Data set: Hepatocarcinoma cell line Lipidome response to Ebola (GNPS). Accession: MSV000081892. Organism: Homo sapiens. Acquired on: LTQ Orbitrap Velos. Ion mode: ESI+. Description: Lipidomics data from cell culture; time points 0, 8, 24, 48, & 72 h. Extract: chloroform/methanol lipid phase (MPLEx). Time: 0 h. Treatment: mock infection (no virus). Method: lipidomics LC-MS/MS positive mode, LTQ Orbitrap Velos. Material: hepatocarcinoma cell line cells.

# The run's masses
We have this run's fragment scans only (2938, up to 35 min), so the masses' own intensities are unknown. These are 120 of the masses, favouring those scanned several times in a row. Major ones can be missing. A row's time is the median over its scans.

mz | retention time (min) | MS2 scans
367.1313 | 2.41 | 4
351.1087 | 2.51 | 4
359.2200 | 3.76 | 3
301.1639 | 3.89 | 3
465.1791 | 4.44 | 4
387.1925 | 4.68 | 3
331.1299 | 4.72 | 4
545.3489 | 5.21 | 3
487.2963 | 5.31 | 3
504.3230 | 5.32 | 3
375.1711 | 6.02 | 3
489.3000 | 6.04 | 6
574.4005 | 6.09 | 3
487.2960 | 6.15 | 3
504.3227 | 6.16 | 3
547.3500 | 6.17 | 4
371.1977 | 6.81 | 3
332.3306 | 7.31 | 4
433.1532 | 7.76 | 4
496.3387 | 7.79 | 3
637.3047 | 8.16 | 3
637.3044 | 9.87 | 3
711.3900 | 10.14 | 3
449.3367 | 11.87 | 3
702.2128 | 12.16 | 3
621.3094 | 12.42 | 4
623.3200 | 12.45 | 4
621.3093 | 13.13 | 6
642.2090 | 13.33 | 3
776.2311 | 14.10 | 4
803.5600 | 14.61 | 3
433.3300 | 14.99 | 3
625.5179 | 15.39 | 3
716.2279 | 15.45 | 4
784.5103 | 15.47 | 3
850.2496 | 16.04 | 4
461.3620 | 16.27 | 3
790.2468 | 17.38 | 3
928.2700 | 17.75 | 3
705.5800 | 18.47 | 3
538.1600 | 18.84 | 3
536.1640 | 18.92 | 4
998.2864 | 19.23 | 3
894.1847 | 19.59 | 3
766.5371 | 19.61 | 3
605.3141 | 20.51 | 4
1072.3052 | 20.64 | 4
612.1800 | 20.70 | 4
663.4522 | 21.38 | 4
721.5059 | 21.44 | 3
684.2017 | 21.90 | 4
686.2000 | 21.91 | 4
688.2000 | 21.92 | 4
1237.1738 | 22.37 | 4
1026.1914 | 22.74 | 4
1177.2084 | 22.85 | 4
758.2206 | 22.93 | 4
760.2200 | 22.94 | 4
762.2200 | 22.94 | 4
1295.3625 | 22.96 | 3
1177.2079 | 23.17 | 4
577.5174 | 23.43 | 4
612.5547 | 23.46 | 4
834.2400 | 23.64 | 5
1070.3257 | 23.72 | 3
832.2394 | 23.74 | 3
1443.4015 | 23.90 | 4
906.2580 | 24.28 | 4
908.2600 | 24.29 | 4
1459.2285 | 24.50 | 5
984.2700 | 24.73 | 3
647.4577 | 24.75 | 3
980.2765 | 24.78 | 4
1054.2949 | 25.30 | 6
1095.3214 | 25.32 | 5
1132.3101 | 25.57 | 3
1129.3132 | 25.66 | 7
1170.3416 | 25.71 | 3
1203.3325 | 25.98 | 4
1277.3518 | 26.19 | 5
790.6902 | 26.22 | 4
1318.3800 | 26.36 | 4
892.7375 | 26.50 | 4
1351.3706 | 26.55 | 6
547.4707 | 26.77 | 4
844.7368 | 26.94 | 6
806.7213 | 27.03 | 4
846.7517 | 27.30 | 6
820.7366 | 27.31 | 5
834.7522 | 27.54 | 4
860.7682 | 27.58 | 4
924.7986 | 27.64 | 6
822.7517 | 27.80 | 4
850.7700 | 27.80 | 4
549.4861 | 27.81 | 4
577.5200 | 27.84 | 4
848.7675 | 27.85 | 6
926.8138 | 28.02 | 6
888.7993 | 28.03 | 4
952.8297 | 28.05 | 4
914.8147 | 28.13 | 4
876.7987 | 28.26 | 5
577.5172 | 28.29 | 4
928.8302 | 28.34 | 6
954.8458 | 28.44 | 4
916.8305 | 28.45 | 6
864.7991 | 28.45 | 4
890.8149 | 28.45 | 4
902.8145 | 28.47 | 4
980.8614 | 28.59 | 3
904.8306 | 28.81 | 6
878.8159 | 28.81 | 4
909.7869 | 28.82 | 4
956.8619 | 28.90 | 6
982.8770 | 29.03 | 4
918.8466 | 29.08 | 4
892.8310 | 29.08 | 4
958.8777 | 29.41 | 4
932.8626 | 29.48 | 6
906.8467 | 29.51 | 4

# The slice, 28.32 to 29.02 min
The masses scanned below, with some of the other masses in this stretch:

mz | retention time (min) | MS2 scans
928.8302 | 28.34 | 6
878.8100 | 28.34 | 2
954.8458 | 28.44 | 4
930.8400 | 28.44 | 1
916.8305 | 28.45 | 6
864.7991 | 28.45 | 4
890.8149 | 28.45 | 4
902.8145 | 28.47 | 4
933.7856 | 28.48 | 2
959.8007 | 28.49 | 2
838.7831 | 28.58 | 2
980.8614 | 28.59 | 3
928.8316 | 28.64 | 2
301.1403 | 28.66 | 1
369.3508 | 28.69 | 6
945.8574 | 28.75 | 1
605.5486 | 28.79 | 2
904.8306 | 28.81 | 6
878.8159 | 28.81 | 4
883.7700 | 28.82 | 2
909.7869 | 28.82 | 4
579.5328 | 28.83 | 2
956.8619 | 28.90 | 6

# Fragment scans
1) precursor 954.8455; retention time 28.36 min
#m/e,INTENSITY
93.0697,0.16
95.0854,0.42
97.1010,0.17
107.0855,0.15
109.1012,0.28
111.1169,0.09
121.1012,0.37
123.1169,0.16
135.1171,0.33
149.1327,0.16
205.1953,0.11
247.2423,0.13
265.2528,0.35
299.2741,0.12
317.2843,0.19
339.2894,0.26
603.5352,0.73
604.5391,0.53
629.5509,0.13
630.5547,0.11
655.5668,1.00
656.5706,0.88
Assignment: [M+NH4]+ of TG 58:5, C61H108O6 (rule-based lipid annotation).
Fragment ions:
- 93.0697 C7H9+
- 95.0854 C7H11+
- 97.1010 C7H13+
- 107.0855 C8H11+
- 109.1012 C8H13+
- 111.1169 C8H15+
- 121.1012 C9H13+
- 123.1169 C9H15+
- 135.1171 C10H15+
- 149.1327 C11H17+
- 205.1953 C15H25+
- 247.2423 C18H31+
- 265.2528 C18H33O+
- 299.2741 C22H35+
- 317.2843 C22H37O+
- 339.2894 C21H39O3+
- 603.5352 C39H71O4+
- 629.5509 C41H73O4+
- 655.5668 C43H75O4+

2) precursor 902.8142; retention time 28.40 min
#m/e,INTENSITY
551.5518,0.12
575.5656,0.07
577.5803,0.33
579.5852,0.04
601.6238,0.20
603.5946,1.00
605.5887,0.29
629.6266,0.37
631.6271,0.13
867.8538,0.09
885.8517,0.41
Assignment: Ion formula C57H108NO6+; adduct and structure open. Estimated probability 0.91.
Fragment ions:
- 605.5887 C40H77O3+

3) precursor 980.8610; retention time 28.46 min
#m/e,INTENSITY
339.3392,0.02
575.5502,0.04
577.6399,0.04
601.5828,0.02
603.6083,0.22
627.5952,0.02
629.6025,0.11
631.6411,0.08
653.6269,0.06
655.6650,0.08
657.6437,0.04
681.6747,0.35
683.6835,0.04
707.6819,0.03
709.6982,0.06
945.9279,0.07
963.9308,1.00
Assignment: Tentative composition C63H114NO6+. A better scan would help confirm this. Some main peaks are unassigned, so the spectrum may be mixed.

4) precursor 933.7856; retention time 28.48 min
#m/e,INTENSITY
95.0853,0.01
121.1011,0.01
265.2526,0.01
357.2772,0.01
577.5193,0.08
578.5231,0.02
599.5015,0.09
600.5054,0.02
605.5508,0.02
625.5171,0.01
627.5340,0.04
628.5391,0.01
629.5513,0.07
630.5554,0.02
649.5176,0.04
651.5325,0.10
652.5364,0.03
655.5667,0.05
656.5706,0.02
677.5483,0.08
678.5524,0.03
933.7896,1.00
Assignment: C59H106NaO6+; most likely C59H106O6 as [M+Na]+. No structure assigned. Estimated probability 0.87.
Fragment ions:
- 95.0853 C7H11+
- 121.1011 C9H13+
- 265.2526 C18H33O+
- 357.2772 C22H38NaO2+
- 577.5193 C37H69O4+
- 605.5508 C39H73O4+
- 629.5513 C41H73O4+
- 649.5176 C41H70NaO4+
- 655.5667 C43H75O4+
- 677.5483 C43H74NaO4+
- 933.7896 C59H106NaO6+ (precursor)

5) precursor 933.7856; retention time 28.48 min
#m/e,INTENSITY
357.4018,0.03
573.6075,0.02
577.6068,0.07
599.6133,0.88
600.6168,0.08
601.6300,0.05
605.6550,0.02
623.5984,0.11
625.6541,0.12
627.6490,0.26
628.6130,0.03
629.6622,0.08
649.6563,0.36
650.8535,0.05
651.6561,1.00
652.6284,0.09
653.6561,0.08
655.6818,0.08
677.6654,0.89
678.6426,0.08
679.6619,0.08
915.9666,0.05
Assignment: Tentative composition C59H106NaO6+. A better scan would help confirm this.

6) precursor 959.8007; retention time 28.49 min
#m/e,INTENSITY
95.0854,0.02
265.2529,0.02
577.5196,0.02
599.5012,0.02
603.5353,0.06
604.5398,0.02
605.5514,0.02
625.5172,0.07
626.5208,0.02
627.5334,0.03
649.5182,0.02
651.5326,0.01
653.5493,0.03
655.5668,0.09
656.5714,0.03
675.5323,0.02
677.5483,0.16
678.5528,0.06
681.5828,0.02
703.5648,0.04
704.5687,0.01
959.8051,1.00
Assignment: Comes out with scan 1, and together they fit one molecule, C61H108O6, as [M+NH4]+ there and [M+Na]+ here. The ion is then C61H108NaO6+.
Fragment ions:
- 95.0854 C7H11+
- 265.2529 C18H33O+
- 577.5196 C37H69O4+
- 603.5353 C39H71O4+
- 605.5514 C39H73O4+
- 655.5668 C43H75O4+
- 675.5323 C43H72NaO4+
- 681.5828 C45H77O4+
- 703.5648 C45H76NaO4+
- 959.8051 C61H108NaO6+ (precursor)

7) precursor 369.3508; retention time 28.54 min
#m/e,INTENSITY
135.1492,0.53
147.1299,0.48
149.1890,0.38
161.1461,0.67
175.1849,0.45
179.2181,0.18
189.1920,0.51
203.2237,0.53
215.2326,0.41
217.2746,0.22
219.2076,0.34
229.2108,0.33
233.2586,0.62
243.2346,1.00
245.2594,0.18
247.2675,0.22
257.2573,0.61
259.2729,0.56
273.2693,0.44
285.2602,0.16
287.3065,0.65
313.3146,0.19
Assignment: Ion formula C27H45+; adduct and structure open. A better scan would help confirm this. Some main peaks are unassigned, so the spectrum may be mixed.

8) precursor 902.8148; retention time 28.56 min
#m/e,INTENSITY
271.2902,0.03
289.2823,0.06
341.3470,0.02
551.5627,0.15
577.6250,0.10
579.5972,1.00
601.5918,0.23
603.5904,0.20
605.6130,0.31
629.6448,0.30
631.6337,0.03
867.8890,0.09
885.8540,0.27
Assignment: Ion formula C57H108NO6+; adduct and structure open.

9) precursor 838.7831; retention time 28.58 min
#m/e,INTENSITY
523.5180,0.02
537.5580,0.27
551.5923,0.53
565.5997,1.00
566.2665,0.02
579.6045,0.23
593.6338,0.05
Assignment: Tentative composition C52H104NO6+.

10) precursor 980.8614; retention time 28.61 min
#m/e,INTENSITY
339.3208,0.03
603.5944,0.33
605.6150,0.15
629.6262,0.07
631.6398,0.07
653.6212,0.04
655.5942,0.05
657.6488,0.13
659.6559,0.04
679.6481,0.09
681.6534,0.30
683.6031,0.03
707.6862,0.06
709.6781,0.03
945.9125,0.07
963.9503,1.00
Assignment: Tentative composition C63H114NO6+. Some main peaks are unassigned, so the spectrum may be mixed.

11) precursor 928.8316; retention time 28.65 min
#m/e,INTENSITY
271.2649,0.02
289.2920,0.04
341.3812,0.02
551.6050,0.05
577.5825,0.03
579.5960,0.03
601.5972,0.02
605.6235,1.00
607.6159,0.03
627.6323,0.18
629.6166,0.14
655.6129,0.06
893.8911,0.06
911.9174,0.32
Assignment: Tentative composition C59H110NO6+. Estimated probability 0.70.
Fragment ions:
- 605.6235 C41H81O2+
- 627.6323 C43H81NO+•

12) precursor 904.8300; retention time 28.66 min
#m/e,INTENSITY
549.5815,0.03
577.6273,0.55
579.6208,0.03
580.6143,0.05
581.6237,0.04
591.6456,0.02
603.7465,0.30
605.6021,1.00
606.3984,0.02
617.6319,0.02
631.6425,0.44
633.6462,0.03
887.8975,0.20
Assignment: Tentative composition C57H110NO6+.

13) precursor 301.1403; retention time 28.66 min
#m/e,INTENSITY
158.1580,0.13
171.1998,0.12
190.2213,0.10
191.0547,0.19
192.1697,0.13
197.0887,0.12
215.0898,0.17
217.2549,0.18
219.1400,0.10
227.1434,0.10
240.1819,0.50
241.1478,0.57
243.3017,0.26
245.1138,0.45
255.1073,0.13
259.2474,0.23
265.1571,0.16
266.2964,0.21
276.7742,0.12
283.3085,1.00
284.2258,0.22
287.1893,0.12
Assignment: Tentative composition C16H22NaO4+. Some main peaks are unassigned, so the spectrum may be mixed.

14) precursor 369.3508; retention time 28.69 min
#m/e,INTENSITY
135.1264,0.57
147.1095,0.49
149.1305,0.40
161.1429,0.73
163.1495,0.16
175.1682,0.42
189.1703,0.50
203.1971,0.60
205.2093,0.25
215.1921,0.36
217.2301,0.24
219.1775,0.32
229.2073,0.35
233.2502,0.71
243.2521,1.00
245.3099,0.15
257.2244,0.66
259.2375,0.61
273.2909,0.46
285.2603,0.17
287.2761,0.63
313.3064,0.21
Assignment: Tentative composition C27H45+. A better scan would help confirm this. Some main peaks are unassigned, so the spectrum may be mixed.

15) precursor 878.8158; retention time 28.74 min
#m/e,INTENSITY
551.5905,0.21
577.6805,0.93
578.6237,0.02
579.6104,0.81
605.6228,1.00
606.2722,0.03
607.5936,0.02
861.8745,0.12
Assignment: C55H108NO6+; most likely C55H104O6 as [M+NH4]+. No structure assigned.

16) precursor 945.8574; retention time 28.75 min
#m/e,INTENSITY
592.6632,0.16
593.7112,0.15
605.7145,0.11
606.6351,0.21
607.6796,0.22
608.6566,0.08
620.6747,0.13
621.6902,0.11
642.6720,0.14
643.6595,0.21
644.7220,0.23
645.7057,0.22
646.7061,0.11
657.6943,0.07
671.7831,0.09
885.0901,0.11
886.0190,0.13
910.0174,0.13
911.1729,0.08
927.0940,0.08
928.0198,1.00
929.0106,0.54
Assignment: Tentative composition C59H113N2O6+. Another ion of the same compound would help confirm this.

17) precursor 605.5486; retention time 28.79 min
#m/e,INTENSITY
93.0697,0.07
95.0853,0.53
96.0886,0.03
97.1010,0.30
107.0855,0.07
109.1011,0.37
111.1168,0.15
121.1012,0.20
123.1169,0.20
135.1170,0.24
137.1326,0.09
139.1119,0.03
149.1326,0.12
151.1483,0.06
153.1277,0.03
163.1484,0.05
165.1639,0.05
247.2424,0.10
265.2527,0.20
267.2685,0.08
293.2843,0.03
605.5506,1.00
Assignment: Ion formula C39H73O4+; adduct and structure open. Estimated probability 0.96. Class: Glycerolipids.
Fragment ions:
- 93.0697 C7H9+
- 95.0853 C7H11+
- 97.1010 C7H13+
- 107.0855 C8H11+
- 109.1011 C8H13+
- 111.1168 C8H15+
- 121.1012 C9H13+
- 123.1169 C9H15+
- 135.1170 C10H15+
- 137.1326 C10H17+
- 139.1119 C9H15O+
- 149.1326 C11H17+
- 151.1483 C11H19+
- 153.1277 C10H17O+
- 163.1484 C12H19+
- 165.1639 C12H21+
- 247.2424 C18H31+
- 265.2527 C18H33O+
- 267.2685 C18H35O+
- 293.2843 C20H37O+
- 605.5506 C39H73O4+ (precursor)

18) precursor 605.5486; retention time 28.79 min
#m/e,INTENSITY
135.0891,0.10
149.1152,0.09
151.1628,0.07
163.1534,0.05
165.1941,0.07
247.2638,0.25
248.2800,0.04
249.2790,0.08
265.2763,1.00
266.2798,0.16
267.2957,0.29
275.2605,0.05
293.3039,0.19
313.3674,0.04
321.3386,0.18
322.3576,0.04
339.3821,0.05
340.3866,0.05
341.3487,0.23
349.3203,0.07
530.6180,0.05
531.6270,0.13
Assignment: Tentative composition C39H73O4+. A better scan would help confirm this.

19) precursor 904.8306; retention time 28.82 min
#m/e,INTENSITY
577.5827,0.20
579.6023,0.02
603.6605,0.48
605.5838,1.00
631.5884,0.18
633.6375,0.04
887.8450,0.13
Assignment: Tentative composition C57H110NO6+. A better scan would help confirm this.

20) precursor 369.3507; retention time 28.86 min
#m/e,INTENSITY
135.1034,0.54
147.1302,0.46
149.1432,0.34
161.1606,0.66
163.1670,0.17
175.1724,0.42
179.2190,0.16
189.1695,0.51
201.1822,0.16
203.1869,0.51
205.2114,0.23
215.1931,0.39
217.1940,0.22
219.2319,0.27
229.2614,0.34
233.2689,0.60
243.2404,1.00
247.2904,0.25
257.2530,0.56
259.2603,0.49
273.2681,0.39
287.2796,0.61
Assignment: Tentative composition C27H45+. A better scan would help confirm this. Some main peaks are unassigned, so the spectrum may be mixed.

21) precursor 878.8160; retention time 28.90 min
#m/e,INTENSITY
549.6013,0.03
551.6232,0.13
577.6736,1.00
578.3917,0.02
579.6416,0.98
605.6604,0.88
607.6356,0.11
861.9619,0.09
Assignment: Tentative composition C55H108NO6+. A better scan would help confirm this. Estimated probability 0.83.
Fragment ions:
- 579.6416 C40H83O+
- 605.6604 C42H85O+

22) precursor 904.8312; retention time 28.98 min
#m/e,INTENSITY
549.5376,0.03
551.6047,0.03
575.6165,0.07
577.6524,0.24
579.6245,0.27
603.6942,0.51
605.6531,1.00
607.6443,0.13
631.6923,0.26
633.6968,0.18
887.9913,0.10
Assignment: Tentative composition C57H110NO6+. A better scan would help confirm this.

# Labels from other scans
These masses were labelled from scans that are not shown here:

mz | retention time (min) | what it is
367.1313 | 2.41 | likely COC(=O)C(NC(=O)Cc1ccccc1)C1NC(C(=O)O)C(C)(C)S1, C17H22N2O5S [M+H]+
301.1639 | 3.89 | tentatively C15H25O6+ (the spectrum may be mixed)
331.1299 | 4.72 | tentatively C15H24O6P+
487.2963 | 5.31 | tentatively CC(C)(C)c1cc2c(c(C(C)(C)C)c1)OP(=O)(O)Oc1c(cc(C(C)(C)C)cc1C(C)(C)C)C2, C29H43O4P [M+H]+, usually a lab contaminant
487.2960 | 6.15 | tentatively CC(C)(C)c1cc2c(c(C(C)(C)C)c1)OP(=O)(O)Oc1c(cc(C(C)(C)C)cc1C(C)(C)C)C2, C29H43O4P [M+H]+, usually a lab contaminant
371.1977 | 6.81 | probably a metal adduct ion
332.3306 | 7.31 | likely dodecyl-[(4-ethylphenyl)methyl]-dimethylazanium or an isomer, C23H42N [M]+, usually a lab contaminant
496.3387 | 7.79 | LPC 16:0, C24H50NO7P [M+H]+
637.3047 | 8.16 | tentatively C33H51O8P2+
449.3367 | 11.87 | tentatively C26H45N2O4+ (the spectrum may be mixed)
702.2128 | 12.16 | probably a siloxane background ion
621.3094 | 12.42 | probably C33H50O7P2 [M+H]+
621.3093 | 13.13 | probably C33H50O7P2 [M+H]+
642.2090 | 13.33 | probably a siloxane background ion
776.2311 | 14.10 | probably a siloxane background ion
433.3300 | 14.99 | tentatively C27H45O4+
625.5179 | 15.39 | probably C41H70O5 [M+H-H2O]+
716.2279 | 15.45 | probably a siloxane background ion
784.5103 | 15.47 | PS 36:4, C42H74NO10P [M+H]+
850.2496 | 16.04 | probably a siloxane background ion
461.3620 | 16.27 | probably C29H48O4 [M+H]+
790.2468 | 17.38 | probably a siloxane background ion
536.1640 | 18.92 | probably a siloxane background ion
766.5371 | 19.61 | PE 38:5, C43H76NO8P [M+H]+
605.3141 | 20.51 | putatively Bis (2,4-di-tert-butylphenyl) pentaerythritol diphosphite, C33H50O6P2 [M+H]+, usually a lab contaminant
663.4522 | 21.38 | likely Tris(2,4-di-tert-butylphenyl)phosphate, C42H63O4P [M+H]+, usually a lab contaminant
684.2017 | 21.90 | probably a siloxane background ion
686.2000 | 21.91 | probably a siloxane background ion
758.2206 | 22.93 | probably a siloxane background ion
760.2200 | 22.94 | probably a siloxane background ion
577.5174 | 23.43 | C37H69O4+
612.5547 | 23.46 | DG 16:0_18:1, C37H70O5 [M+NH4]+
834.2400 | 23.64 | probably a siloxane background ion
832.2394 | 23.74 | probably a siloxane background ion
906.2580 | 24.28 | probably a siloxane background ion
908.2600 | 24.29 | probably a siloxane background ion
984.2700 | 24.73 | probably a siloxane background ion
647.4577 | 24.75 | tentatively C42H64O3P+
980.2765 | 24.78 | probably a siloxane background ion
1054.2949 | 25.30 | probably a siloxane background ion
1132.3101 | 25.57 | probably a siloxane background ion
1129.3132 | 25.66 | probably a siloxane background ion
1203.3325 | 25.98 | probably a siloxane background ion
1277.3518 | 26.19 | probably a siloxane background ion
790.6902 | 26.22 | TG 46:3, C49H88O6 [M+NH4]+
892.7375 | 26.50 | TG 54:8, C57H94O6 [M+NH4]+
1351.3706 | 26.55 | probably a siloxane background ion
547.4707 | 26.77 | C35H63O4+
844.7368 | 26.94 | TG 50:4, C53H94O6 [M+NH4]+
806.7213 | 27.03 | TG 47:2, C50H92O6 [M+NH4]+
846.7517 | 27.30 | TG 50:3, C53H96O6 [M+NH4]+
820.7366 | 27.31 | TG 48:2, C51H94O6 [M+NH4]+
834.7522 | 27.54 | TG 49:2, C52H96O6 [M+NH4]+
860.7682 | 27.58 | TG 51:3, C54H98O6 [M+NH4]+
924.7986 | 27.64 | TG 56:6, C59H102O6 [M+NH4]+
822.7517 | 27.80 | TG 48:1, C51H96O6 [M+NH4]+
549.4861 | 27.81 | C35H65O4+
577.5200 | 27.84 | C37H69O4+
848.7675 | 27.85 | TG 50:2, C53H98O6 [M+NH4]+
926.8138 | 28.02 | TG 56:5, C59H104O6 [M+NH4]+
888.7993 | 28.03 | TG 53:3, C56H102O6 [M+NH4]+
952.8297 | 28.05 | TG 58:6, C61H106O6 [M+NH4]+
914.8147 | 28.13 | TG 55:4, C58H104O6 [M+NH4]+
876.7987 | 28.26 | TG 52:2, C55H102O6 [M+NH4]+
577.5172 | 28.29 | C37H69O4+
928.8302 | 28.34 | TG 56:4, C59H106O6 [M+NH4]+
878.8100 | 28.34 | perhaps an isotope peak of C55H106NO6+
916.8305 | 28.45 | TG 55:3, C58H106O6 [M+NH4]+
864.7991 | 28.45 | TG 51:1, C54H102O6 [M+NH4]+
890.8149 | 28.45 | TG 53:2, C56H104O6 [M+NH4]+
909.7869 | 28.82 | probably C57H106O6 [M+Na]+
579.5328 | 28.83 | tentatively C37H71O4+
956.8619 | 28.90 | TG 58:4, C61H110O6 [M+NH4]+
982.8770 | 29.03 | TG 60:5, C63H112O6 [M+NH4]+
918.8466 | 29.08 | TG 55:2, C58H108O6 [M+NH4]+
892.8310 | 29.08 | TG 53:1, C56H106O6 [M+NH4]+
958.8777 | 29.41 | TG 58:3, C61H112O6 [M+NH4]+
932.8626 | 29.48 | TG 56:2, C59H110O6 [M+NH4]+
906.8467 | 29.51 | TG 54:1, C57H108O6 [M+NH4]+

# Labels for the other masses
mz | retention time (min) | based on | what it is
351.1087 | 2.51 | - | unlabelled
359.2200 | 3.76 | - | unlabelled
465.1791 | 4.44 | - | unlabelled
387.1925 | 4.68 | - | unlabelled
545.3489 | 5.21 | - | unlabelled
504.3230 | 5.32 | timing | probably [M+NH4]+ of the molecule that gives 487.2963 (C29H43O4P), usually a lab contaminant
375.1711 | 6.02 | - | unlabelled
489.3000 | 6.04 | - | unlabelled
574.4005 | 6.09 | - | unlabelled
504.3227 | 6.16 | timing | probably [M+NH4]+ of the molecule that gives 487.2960 (C29H43O4P), usually a lab contaminant
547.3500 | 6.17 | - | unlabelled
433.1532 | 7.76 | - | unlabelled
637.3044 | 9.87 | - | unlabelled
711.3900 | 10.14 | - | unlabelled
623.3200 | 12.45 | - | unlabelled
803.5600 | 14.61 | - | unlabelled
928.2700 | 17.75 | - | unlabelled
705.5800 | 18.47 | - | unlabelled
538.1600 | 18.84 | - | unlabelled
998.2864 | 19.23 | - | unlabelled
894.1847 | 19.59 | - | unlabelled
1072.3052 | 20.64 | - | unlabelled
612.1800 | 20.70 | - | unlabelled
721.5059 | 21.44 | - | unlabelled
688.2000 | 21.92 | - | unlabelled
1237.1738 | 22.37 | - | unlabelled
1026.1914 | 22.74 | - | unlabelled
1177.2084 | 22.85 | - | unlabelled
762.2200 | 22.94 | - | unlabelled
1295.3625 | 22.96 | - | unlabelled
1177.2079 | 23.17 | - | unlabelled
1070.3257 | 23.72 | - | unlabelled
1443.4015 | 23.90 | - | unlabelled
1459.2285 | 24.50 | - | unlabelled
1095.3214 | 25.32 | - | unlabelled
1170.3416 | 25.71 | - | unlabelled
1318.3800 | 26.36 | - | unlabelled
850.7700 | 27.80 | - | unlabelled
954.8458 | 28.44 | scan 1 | TG 58:5, C61H108O6 [M+NH4]+
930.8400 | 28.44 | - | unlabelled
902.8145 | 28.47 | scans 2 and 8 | C57H108NO6+
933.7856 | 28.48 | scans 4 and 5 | probably C59H106O6 [M+Na]+
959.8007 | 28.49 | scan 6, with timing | probably [M+Na]+ of the molecule that gives 954.8458 (TG 58:5)
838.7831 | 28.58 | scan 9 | tentatively C52H104NO6+
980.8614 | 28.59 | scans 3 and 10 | tentatively C63H114NO6+ (the spectrum may be mixed)
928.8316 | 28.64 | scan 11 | tentatively C59H110NO6+
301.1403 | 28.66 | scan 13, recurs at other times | tentatively C16H22NaO4+ (the spectrum may be mixed) (perhaps background, or a peak's tail)
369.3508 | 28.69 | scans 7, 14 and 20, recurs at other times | probably C27H45+ (the spectrum may be mixed) (perhaps background, or a peak's tail)
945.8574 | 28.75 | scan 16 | tentatively C59H113N2O6+
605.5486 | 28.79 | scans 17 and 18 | C39H73O4+
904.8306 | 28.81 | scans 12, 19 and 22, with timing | probably [M+NH4]+ of the molecule that gives 909.7869 (C57H106O6)
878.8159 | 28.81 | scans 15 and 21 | probably C55H104O6 [M+NH4]+
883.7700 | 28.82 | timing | probably [M+Na]+ of the molecule that gives 878.8159 (C55H104O6)

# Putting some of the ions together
- At 5.31 min, 2 masses probably come from one molecule, tentatively CC(C)(C)c1cc2c(c(C(C)(C)C)c1)OP(=O)(O)Oc1c(cc(C(C)(C)C)cc1C(C)(C)C)C2 (C29H43O4P), usually a lab contaminant: 487.2963 [M+H]+ and 504.3230 [M+NH4]+.
- At 6.15 min, 2 masses probably come from one molecule, tentatively CC(C)(C)c1cc2c(c(C(C)(C)C)c1)OP(=O)(O)Oc1c(cc(C(C)(C)C)cc1C(C)(C)C)C2 (C29H43O4P), usually a lab contaminant: 487.2960 [M+H]+ and 504.3227 [M+NH4]+.
- At 28.44 min, 2 masses probably come from one molecule, TG 58:5 (C61H108O6): 954.8458 [M+NH4]+ and 959.8007 [M+Na]+.
- At 28.81 min, 2 masses probably come from one molecule, C55H104O6: 878.8159 [M+NH4]+ and 883.7700 [M+Na]+.
- At 28.82 min, 2 masses probably come from one molecule, C57H106O6: 909.7869 [M+Na]+ and 904.8306 [M+NH4]+.